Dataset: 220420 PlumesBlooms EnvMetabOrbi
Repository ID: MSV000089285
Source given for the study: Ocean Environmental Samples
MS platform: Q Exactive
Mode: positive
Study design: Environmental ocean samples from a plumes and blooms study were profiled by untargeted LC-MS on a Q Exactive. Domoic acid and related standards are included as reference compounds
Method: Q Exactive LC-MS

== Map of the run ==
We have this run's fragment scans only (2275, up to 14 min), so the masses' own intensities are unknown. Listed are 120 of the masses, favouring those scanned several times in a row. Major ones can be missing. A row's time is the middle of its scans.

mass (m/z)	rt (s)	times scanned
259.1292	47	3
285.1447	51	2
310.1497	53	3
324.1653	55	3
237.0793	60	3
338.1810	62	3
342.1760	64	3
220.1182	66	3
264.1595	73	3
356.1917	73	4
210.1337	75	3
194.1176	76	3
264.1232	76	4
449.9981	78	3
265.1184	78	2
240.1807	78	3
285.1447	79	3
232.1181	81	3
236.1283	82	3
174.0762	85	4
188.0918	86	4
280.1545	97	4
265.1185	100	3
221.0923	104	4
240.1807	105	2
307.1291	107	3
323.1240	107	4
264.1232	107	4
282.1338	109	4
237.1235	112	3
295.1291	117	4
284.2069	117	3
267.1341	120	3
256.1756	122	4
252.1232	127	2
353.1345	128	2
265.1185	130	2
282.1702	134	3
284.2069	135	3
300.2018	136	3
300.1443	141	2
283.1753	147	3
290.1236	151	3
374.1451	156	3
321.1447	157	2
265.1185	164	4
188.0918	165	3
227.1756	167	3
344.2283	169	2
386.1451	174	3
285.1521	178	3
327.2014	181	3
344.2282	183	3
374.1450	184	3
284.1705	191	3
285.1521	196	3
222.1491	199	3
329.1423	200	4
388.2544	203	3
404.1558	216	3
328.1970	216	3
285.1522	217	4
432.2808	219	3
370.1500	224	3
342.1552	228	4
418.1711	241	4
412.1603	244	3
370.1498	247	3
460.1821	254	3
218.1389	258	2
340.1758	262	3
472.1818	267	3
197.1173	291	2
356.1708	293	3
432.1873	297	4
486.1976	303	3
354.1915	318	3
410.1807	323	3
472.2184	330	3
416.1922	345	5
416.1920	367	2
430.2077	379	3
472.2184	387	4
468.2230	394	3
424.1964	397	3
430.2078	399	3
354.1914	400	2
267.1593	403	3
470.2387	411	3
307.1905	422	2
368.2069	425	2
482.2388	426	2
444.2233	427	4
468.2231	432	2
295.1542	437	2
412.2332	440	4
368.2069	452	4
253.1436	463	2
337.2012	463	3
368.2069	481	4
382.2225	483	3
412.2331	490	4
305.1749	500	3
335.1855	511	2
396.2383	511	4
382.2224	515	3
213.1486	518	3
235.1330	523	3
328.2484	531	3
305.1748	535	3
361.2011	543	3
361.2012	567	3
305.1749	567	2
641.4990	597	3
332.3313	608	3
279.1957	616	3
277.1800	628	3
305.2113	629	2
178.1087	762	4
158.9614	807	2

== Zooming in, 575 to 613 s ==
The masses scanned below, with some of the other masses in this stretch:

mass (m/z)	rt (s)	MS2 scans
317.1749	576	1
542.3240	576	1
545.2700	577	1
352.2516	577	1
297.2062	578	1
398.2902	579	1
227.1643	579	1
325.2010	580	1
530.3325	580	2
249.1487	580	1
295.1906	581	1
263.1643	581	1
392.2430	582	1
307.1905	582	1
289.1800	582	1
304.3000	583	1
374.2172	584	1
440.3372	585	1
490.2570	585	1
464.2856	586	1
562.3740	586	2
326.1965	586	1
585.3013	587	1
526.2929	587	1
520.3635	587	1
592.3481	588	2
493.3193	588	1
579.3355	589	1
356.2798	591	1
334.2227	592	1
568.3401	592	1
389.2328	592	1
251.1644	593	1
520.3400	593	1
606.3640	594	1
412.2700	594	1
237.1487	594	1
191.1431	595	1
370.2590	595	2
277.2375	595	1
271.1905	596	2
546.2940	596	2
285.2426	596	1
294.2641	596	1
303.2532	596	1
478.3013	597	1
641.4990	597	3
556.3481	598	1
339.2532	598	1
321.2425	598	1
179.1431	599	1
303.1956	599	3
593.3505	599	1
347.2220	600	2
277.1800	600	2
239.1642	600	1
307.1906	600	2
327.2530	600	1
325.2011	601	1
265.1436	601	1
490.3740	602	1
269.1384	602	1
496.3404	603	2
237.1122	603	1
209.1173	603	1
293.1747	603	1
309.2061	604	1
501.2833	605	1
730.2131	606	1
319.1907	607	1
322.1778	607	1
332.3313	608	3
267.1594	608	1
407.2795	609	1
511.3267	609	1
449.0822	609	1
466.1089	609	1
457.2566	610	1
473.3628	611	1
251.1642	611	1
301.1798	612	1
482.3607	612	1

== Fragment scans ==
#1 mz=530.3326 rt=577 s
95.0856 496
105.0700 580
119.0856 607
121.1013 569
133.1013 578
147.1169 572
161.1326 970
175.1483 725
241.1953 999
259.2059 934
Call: Likely formula C27H44O9 ([M+NH4]+, ion C27H48NO9+).
Assigned peaks:
- 259.2059 C18H27O+
- 241.1953 C18H25+
- 175.1483 C13H19+
- 161.1326 C12H17+
- 147.1169 C11H15+
- 121.1013 C9H13+
- 119.0856 C9H11+
- 105.0700 C8H9+
- 95.0856 C7H11+

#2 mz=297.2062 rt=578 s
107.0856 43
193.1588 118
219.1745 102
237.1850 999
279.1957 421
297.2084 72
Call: The ion is C17H29O4+.
Assigned peaks:
- 297.2084 C17H29O4+ (precursor)
- 279.1957 C17H27O3+ (H2O lost)
- 237.1850 C15H25O2+ (C2H4O2 lost)
- 219.1745 C15H23O+ (C2H6O3 lost)
- 193.1588 C13H21O+ (C4H8O3 lost)
- 107.0856 C8H11+ (C9H18O4 lost)

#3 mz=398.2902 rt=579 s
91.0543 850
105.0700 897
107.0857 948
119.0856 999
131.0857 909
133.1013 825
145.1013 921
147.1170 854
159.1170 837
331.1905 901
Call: Likely formula C22H36O5 ([M+NH4]+, ion C22H40NO5+).
Assigned peaks:
- 159.1170 C12H15+
- 147.1170 C11H15+
- 131.0857 C10H11+
- 119.0856 C9H11+
- 107.0857 C8H11+
- 105.0700 C8H9+
- 91.0543 C7H7+

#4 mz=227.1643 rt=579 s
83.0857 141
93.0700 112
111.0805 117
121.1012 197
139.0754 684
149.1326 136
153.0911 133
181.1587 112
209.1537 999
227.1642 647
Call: The ion is C13H23O3+.
Assigned peaks:
- 227.1642 C13H23O3+ (precursor)
- 209.1537 C13H21O2+ (H2O lost)
- 181.1587 C12H21O+ (CH2O2 lost)
- 153.0911 C9H13O2+ (C4H10O lost)
- 149.1326 C11H17+ (C2H6O3 lost)
- 139.0754 C8H11O2+ (C5H12O lost)
- 121.1012 C9H13+ (C4H10O3 lost)
- 111.0805 C7H11O+ (C6H12O2 lost)
- 93.0700 C7H9+ (C6H14O3 lost)
- 83.0857 C6H11+ (C7H12O3 lost)

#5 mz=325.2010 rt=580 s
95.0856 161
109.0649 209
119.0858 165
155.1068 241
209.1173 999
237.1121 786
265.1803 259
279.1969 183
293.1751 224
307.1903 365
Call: The ion is C18H29O5+.
Assigned peaks:
- 307.1903 C18H27O4+ (H2O lost)
- 293.1751 C17H25O4+ (CH4O lost)
- 265.1803 C16H25O3+ (C2H4O2 lost)
- 237.1121 C13H17O4+ (C5H12O lost)
- 209.1173 C12H17O3+ (C6H12O2 lost)
- 155.1068 C9H15O2+ (C9H14O3 lost)
- 119.0858 C9H11+
- 109.0649 C7H9O+
- 95.0856 C7H11+

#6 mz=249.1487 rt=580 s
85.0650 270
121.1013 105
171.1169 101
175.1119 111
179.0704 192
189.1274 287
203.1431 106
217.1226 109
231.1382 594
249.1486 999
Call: The ion is C15H21O3+.
Assigned peaks:
- 249.1486 C15H21O3+ (precursor)
- 231.1382 C15H19O2+ (H2O lost)
- 217.1226 C14H17O2+ (CH4O lost)
- 203.1431 C14H19O+ (CH2O2 lost)
- 189.1274 C13H17O+ (C2H4O2 lost)
- 179.0704 C10H11O3+ (C5H10 lost)
- 175.1119 C12H15O+ (C3H6O2 lost)
- 171.1169 C13H15+ (C2H6O3 lost)
- 121.1013 C9H13+ (C6H8O3 lost)
- 85.0650 C5H9O+ (C10H12O2 lost)

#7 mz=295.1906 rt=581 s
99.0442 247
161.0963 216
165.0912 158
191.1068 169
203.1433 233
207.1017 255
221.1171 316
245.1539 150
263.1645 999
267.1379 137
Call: Likely formula C17H26O4 ([M+H]+, ion C17H27O4+).
Assigned peaks:
- 263.1645 C16H23O3+ (CH4O lost)
- 245.1539 C16H21O2+
- 221.1171 C13H17O3+ (C4H10O lost)
- 207.1017 C12H15O3+ (C5H12O lost)
- 203.1433 C14H19O+ (C3H8O3 lost)
- 191.1068 C12H15O2+ (C5H12O2 lost)
- 165.0912 C10H13O2+ (C7H14O2 lost)
- 161.0963 C11H13O+ (C6H14O3 lost)
- 99.0442 C5H7O2+ (C12H20O2 lost)

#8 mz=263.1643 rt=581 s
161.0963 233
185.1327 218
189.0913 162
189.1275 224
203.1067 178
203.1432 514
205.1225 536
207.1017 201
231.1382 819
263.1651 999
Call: The ion is C16H23O3+.
Assigned peaks:
- 263.1651 C16H23O3+ (precursor)
- 231.1382 C15H19O2+ (CH4O lost)
- 207.1017 C12H15O3+ (C4H8 lost)
- 205.1225 C13H17O2+ (C3H6O lost)
- 203.1432 C14H19O+ (C2H4O2 lost)
- 203.1067 C13H15O2+ (C3H8O lost)
- 189.1275 C13H17O+ (C3H6O2 lost)
- 189.0913 C12H13O2+ (C4H10O lost)
- 185.1327 C14H17+ (C2H6O3 lost)
- 161.0963 C11H13O+ (C5H10O2 lost)

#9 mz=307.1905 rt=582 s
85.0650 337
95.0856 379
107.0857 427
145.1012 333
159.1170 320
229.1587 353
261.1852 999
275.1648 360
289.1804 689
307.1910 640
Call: The ion is C18H27O4+.
Assigned peaks:
- 307.1910 C18H27O4+ (precursor)
- 289.1804 C18H25O3+ (H2O lost)
- 275.1648 C17H23O3+ (CH4O lost)
- 261.1852 C17H25O2+ (CH2O2 lost)
- 229.1587 C16H21O+ (C2H6O3 lost)
- 159.1170 C12H15+ (C6H12O4 lost)
- 107.0857 C8H11+
- 95.0856 C7H11+
- 85.0650 C5H9O+

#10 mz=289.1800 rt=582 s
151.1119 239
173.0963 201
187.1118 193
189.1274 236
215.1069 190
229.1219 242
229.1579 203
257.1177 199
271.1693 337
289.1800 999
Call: The ion is C18H25O3+.
Assigned peaks:
- 289.1800 C18H25O3+ (precursor)
- 271.1693 C18H23O2+ (H2O lost)
- 229.1579 C16H21O+ (C2H4O2 lost)
- 229.1219 C15H17O2+ (C3H8O lost)
- 215.1069 C14H15O2+ (C4H10O lost)
- 189.1274 C13H17O+ (C5H8O2 lost)
- 187.1118 C13H15O+ (C5H10O2 lost)
- 173.0963 C12H13O+ (C6H12O2 lost)
- 151.1119 C10H15O+ (C8H10O2 lost)

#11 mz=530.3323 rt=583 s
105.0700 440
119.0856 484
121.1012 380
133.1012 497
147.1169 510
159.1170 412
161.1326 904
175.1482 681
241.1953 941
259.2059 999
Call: Likely formula C27H44O9 ([M+NH4]+, ion C27H48NO9+).
Assigned peaks:
- 259.2059 C18H27O+
- 241.1953 C18H25+
- 175.1482 C13H19+
- 161.1326 C12H17+
- 159.1170 C12H15+
- 147.1169 C11H15+
- 121.1012 C9H13+
- 119.0856 C9H11+
- 105.0700 C8H9+

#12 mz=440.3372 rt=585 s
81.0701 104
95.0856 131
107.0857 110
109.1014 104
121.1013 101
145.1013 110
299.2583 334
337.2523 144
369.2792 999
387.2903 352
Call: Likely Cholic Acid, Methyl Ester, COC(=O)CCC(C)C1CCC2C3C(O)CC4CC(O)CCC4(C)C3CC(O)C12C or a close isomer (C25H42O5, [M+NH4]+). Class: Steroids and steroid derivatives.
Possible structures for C25H42O5 [M+NH4]+ (probability):
- Cholic Acid, Methyl Ester, COC(=O)CCC(C)C1CCC2C3C(O)CC4CC(O)CCC4(C)C3CC(O)C12C: 0.27
- CC(CC(C)C1CCC2C3C(O)CC4CC(O)CCC4(C)C3CC(O)C12C)C(=O)O: 0.06
- COC(=O)CCC(C)C1CC(O)C2C3C(O)CC4CC(O)CCC4(C)C3CCC12C: 0.03
- something else: 0.64
Assigned peaks:
- 387.2903 C25H39O3+ (2 H2O + NH3 lost)
- 369.2792 C25H37O2+
- 337.2523 C24H33O+
- 299.2583 C18H35O3+ (C7H11NO2 lost)
- 121.1013 C9H13+
- 109.1014 C8H13+
- 107.0857 C8H11+
- 95.0856 C7H11+
- 81.0701 C6H9+

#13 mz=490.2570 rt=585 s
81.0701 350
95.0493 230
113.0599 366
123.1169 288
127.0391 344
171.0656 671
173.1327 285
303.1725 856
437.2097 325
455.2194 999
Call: Ranked ion formulas (unconfirmed): C23H41NO8P+ 0.41. Mass differences fit H2O + NH3 to 455.2194. Low-mass fragments fit 173.1327 C13H17+, 171.0656 C8H11O4+, 127.0391 C6H7O3+, 123.1169 C9H15+, 113.0599 C6H9O2+, 95.0493 C6H7O+, 81.0701 C6H9+.

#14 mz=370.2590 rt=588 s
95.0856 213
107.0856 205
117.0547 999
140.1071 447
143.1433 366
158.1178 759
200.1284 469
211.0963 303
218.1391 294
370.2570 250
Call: The ion is C20H36NO5+.
Assigned peaks:
- 370.2570 C20H36NO5+ (precursor)
- 218.1391 C10H20NO4+ (C10H16O lost)
- 211.0963 C11H15O4+ (C9H21NO lost)
- 200.1284 C10H18NO3+ (C10H18O2 lost)
- 158.1178 C8H16NO2+
- 143.1433 C9H19O+
- 117.0547 C5H9O3+
- 107.0856 C8H11+
- 95.0856 C7H11+

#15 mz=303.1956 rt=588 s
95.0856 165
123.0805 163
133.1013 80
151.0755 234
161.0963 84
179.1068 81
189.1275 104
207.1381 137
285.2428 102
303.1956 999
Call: The ion is C19H27O3+.
Assigned peaks:
- 303.1956 C19H27O3+ (precursor)
- 207.1381 C13H19O2+ (C6H8O lost)
- 189.1275 C13H17O+ (C6H10O2 lost)
- 179.1068 C11H15O2+ (C8H12O lost)
- 161.0963 C11H13O+ (C8H14O2 lost)
- 151.0755 C9H11O2+ (C10H16O lost)
- 123.0805 C8H11O+ (C11H16O2 lost)
- 95.0856 C7H11+

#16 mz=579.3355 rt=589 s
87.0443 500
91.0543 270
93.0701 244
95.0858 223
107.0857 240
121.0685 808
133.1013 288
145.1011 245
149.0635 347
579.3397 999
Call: Low-mass fragments fit 107.0857 C8H11+, 95.0858 C7H11+, 93.0701 C7H9+, 91.0543 C7H7+, 87.0443 C4H7O2+. Commonly read as 91.0543 (benzyl or tropylium), though other structures fit.

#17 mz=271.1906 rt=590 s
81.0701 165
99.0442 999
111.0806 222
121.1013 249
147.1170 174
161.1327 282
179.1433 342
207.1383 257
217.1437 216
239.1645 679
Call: Likely formula C15H26O4 ([M+H]+, ion C15H27O4+).
Assigned peaks:
- 239.1645 C14H23O3+ (CH4O lost)
- 217.1437 C11H21O4+ (C4H6 lost)
- 207.1383 C13H19O2+
- 179.1433 C12H19O+ (C3H8O3 lost)
- 161.1327 C12H17+
- 147.1170 C11H15+
- 121.1013 C9H13+ (C6H14O4 lost)
- 111.0806 C7H11O+ (C8H16O3 lost)
- 99.0442 C5H7O2+ (C10H20O2 lost)
- 81.0701 C6H9+ (C9H18O4 lost)

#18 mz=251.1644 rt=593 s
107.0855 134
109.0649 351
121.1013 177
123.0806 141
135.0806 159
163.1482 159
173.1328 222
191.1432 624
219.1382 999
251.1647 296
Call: Likely formula C15H22O3 ([M+H]+, ion C15H23O3+).
Assigned peaks:
- 251.1647 C15H23O3+ (precursor)
- 219.1382 C14H19O2+ (CH4O lost)
- 191.1432 C13H19O+ (C2H4O2 lost)
- 173.1328 C13H17+ (C2H6O3 lost)
- 163.1482 C12H19+ (C3H4O3 lost)
- 135.0806 C9H11O+ (C6H12O2 lost)
- 123.0806 C8H11O+ (C7H12O2 lost)
- 121.1013 C9H13+ (C6H10O3 lost)
- 109.0649 C7H9O+ (C8H14O2 lost)
- 107.0855 C8H11+ (C7H12O3 lost)

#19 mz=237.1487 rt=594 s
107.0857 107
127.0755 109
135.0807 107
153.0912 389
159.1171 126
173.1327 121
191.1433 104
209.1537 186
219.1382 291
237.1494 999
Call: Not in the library, but it fragments like Terrecyclic Acid (C=C1C(=O)CC2C3CCC(C(=O)O)C12CC3(C)C) offset by -12.0000 = -C. (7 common, 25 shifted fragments) Likely C14H20O3, observed as [M+H]+. The link is tentative.
Assigned peaks:
- 237.1494 C14H21O3+ (precursor)
- 219.1382 C14H19O2+ (H2O lost)
- 209.1537 C13H21O2+ (CO lost)
- 191.1433 C13H19O+ (CH2O2 lost)
- 173.1327 C13H17+ (CH2O2 + H2O lost)
- 159.1171 C12H15+ (C2H6O3 lost)
- 153.0912 C9H13O2+ (C5H8O lost)
- 135.0807 C9H11O+ (C5H10O2 lost)
- 107.0857 C8H11+ (C6H10O3 lost)

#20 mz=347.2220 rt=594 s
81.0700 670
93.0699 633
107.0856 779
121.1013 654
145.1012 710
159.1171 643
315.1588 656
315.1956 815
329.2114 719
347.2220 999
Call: The ion is C21H31O4+.
Assigned peaks:
- 347.2220 C21H31O4+ (precursor)
- 329.2114 C21H29O3+ (H2O lost)
- 315.1956 C20H27O3+ (CH4O lost)
- 159.1171 C12H15+ (C9H16O4 lost)
- 121.1013 C9H13+
- 107.0856 C8H11+
- 93.0699 C7H9+
- 81.0700 C6H9+

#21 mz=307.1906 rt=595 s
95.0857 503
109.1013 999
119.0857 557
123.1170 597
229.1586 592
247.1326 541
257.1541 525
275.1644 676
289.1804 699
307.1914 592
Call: The ion is C18H27O4+.
Assigned peaks:
- 307.1914 C18H27O4+ (precursor)
- 289.1804 C18H25O3+ (H2O lost)
- 275.1644 C17H23O3+ (CH4O lost)
- 257.1541 C17H21O2+
- 247.1326 C15H19O3+ (C3H8O lost)
- 229.1586 C16H21O+ (C2H6O3 lost)
- 123.1170 C9H15+ (C9H12O4 lost)
- 119.0857 C9H11+ (C9H16O4 lost)
- 109.1013 C8H13+ (C10H14O4 lost)
- 95.0857 C7H11+

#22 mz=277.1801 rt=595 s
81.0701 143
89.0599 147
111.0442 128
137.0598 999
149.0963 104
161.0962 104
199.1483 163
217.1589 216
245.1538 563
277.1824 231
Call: The ion is C17H25O3+.
Assigned peaks:
- 277.1824 C17H25O3+ (precursor)
- 245.1538 C16H21O2+ (CH4O lost)
- 217.1589 C15H21O+ (C2H4O2 lost)
- 199.1483 C15H19+ (C2H6O3 lost)
- 161.0962 C11H13O+ (C6H12O2 lost)
- 149.0963 C10H13O+ (C7H12O2 lost)
- 137.0598 C8H9O2+ (C9H16O lost)
- 111.0442 C6H7O2+ (C11H18O lost)
- 81.0701 C6H9+ (C11H16O3 lost)

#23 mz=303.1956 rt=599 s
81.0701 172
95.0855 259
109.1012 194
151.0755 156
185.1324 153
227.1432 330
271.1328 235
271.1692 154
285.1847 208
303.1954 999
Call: The ion is C19H27O3+.
Assigned peaks:
- 303.1954 C19H27O3+ (precursor)
- 285.1847 C19H25O2+ (H2O lost)
- 271.1692 C18H23O2+ (CH4O lost)
- 227.1432 C16H19O+ (C3H8O2 lost)
- 185.1324 C14H17+ (C5H10O3 lost)
- 151.0755 C9H11O2+ (C10H16O lost)
- 109.1012 C8H13+ (C11H14O3 lost)
- 95.0855 C7H11+
- 81.0701 C6H9+

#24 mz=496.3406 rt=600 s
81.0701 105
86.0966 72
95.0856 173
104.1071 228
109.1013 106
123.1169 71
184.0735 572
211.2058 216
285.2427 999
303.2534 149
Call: LPC 16:0, C24H50NO7P, [M+H]+; lysophosphatidylcholine by its class-specific fragments. The spectrum gives chain length, not branching or attachment site.
Assigned peaks:
- 303.2534 C17H35O4+ (C7H16NO3P lost)
- 285.2427 C17H33O3+
- 211.2058 C14H27O+
- 184.0735 C5H15NO4P+
- 123.1169 C9H15+
- 109.1013 C8H13+
- 104.1071 C5H14NO+
- 95.0856 C7H11+
- 86.0966 C5H12N+
- 81.0701 C6H9+

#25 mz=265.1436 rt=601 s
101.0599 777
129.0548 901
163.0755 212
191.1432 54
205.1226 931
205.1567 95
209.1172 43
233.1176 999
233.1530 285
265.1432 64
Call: Likely formula C15H20O4 ([M+H]+, ion C15H21O4+).
Assigned peaks:
- 265.1432 C15H21O4+ (precursor)
- 233.1176 C14H17O3+ (CH4O lost)
- 209.1172 C12H17O3+ (C3H4O lost)
- 205.1226 C13H17O2+ (C2H4O2 lost)
- 191.1432 C13H19O+ (C2H2O3 lost)
- 163.0755 C10H11O2+ (C5H10O2 lost)
- 129.0548 C6H9O3+ (C9H12O lost)
- 101.0599 C5H9O2+ (C10H12O2 lost)

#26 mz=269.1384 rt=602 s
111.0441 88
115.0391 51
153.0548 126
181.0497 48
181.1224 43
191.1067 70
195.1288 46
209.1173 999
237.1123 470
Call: The ion is C14H21O5+.
Assigned peaks:
- 237.1123 C13H17O4+ (CH4O lost)
- 209.1173 C12H17O3+ (C2H4O2 lost)
- 191.1067 C12H15O2+ (C2H6O3 lost)
- 181.1224 C11H17O2+ (C3H4O3 lost)
- 181.0497 C9H9O4+ (C5H12O lost)
- 153.0548 C8H9O3+ (C6H12O2 lost)
- 115.0391 C5H7O3+ (C9H14O2 lost)
- 111.0441 C6H7O2+ (C8H14O3 lost)

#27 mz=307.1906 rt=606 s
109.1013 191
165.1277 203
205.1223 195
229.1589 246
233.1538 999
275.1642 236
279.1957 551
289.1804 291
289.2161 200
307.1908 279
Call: The ion is C18H27O4+.
Assigned peaks:
- 307.1908 C18H27O4+ (precursor)
- 289.1804 C18H25O3+ (H2O lost)
- 279.1957 C17H27O3+ (CO lost)
- 275.1642 C17H23O3+ (CH4O lost)
- 233.1538 C15H21O2+ (C3H6O2 lost)
- 229.1589 C16H21O+ (C2H6O3 lost)
- 205.1223 C13H17O2+ (C5H10O2 lost)
- 165.1277 C11H17O+ (C7H10O3 lost)
- 109.1013 C8H13+ (C10H14O4 lost)

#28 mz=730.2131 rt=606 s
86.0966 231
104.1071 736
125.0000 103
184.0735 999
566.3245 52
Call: Low-mass fragments fit 104.1071 C5H14NO+, 86.0966 C5H12N+. Commonly read as 104.1071 (choline), though other structures fit.

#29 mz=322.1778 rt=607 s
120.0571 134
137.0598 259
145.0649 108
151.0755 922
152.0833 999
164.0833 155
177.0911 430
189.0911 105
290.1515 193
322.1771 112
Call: Ranked ion formulas (unconfirmed): C19H25NNaO2+ 0.09. Mass differences fit CH4O to 290.1515. Low-mass fragments fit 151.0755 C9H11O2+, 137.0598 C8H9O2+.

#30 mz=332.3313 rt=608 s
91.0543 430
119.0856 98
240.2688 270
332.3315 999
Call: [M]+ of C23H42N: Benzyl-dimethyl-tetradecylammonium, CCCCCCCCCCCCCC[N+](C)(C)Cc1ccccc1, or an isomer much like it. Class: Benzene and substituted derivatives.
Assigned peaks:
- 332.3315 C23H42N+ (precursor)
- 240.2688 C16H34N+ (C7H8 lost)
- 119.0856 C9H11+
- 91.0543 C7H7+

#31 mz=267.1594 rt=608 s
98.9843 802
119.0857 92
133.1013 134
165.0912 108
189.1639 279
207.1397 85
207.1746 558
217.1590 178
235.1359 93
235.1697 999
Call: Likely formula C15H22O4 ([M+H]+, ion C15H23O4+).

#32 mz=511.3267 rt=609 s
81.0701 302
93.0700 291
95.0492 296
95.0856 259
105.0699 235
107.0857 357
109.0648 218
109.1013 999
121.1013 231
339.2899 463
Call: Likely formula C28H46O8 ([M+H]+, ion C28H47O8+).
Assigned peaks:
- 339.2899 C21H39O3+ (C7H8O5 lost)
- 121.1013 C9H13+
- 109.1013 C8H13+
- 109.0648 C7H9O+
- 107.0857 C8H11+
- 105.0699 C8H9+
- 95.0856 C7H11+
- 95.0492 C6H7O+
- 93.0700 C7H9+
- 81.0701 C6H9+

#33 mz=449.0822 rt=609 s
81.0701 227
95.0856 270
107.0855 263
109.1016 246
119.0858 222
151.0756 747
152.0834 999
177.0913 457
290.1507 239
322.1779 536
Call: Low-mass fragments fit 151.0756 C9H11O2+, 119.0858 C9H11+, 109.1016 C8H13+, 107.0855 C8H11+, 95.0856 C7H11+, 81.0701 C6H9+.

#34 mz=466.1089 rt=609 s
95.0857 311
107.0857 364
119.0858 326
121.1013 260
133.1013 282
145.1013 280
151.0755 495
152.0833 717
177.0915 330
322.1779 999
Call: Low-mass fragments fit 151.0755 C9H11O2+, 121.1013 C9H13+, 119.0858 C9H11+, 107.0857 C8H11+, 95.0857 C7H11+.

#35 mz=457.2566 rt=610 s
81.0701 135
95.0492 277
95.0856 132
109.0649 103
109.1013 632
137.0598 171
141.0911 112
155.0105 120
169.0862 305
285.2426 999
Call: Likely the lipid LPG 14:0 (C20H41O9P, [M+H]+).
Assigned peaks:
- 285.2426 C17H33O3+ (C3H9O6P lost)
- 169.0862 C9H13O3+
- 155.0105 C3H8O5P+
- 141.0911 C8H13O2+
- 137.0598 C8H9O2+
- 109.1013 C8H13+
- 109.0649 C7H9O+
- 95.0856 C7H11+
- 95.0492 C6H7O+
- 81.0701 C6H9+

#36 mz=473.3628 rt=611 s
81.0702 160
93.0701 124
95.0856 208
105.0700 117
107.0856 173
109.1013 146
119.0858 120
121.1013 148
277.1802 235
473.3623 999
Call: The ion is C30H49O4+.
Assigned peaks:
- 473.3623 C30H49O4+ (precursor)
- 277.1802 C17H25O3+ (C13H24O lost)
- 121.1013 C9H13+
- 119.0858 C9H11+
- 109.1013 C8H13+
- 107.0856 C8H11+
- 105.0700 C8H9+
- 95.0856 C7H11+
- 93.0701 C7H9+
- 81.0702 C6H9+

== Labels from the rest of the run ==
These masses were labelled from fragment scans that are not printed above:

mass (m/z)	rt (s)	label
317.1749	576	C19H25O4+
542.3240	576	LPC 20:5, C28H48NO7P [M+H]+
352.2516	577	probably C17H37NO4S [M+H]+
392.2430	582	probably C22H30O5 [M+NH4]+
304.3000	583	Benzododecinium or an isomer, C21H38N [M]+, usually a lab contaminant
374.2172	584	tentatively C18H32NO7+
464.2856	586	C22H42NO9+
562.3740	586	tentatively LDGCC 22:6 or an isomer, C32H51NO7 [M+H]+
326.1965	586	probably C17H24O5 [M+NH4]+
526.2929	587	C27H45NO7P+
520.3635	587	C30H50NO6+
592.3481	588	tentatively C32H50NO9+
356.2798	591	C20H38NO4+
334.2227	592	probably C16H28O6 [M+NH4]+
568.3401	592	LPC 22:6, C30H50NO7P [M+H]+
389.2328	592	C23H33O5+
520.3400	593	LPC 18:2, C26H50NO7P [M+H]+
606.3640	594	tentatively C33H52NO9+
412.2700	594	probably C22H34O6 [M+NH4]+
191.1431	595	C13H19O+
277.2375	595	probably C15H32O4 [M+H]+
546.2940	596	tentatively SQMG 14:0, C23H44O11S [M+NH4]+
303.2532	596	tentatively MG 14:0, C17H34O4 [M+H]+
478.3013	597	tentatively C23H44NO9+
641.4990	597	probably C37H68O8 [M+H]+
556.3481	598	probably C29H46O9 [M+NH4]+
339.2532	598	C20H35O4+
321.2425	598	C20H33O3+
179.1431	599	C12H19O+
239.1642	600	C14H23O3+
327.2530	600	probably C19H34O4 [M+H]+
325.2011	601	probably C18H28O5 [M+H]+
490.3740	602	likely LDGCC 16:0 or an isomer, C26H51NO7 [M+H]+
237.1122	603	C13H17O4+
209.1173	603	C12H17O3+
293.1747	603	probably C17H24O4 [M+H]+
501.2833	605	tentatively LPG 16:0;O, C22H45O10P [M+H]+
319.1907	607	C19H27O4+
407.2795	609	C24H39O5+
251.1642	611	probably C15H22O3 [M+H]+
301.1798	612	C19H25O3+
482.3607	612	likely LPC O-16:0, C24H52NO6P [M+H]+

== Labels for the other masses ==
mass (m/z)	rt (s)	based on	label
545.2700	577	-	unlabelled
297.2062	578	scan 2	C17H29O4+
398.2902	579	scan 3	probably C22H36O5 [M+NH4]+
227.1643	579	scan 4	C13H23O3+
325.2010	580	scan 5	C18H29O5+
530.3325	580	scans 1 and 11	probably C27H44O9 [M+NH4]+
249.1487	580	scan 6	C15H21O3+
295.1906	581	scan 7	probably C17H26O4 [M+H]+
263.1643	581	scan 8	C16H23O3+
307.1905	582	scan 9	C18H27O4+
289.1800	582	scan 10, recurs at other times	C18H25O3+ (perhaps background, or a peak's tail)
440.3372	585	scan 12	likely Cholic Acid, Methyl Ester or an isomer, C25H42O5 [M+NH4]+
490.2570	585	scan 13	unlabelled
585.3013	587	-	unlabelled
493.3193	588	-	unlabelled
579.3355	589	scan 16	unlabelled
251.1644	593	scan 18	probably C15H22O3 [M+H]+
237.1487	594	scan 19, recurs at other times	probably C14H20O3 [M+H]+ (perhaps background, or a peak's tail)
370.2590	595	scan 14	C20H36NO5+
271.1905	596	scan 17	probably C15H26O4 [M+H]+
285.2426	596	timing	probably [M+H-H2O]+ of the molecule that gives 303.2532 (tentatively MG 14:0)
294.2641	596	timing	probably [M+NH4]+ of the molecule that gives 277.2375 (C15H32O4)
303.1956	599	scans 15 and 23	C19H27O3+
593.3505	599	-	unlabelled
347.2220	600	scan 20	C21H31O4+
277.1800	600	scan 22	C17H25O3+
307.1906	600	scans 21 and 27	C18H27O4+
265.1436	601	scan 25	probably C15H20O4 [M+H]+
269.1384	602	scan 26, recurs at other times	C14H21O5+ (perhaps background, or a peak's tail)
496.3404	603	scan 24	LPC 16:0, C24H50NO7P [M+H]+
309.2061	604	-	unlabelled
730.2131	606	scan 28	unlabelled
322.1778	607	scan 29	unlabelled
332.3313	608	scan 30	Benzyl-dimethyl-tetradecylammonium or an isomer, C23H42N [M]+, usually a lab contaminant
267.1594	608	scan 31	probably C15H22O4 [M+H]+
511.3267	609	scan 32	probably C28H46O8 [M+H]+
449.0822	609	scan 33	unlabelled
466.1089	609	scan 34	unlabelled
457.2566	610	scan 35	likely LPG 14:0, C20H41O9P [M+H]+
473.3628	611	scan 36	C30H49O4+

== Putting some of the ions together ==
- At 595 s, 2 masses probably come from one molecule, C15H32O4: 277.2375 [M+H]+ and 294.2641 [M+NH4]+.
- At 596 s, 2 masses probably come from one molecule, tentatively MG 14:0 (C17H34O4): 303.2532 [M+H]+ and 285.2426 [M+H-H2O]+.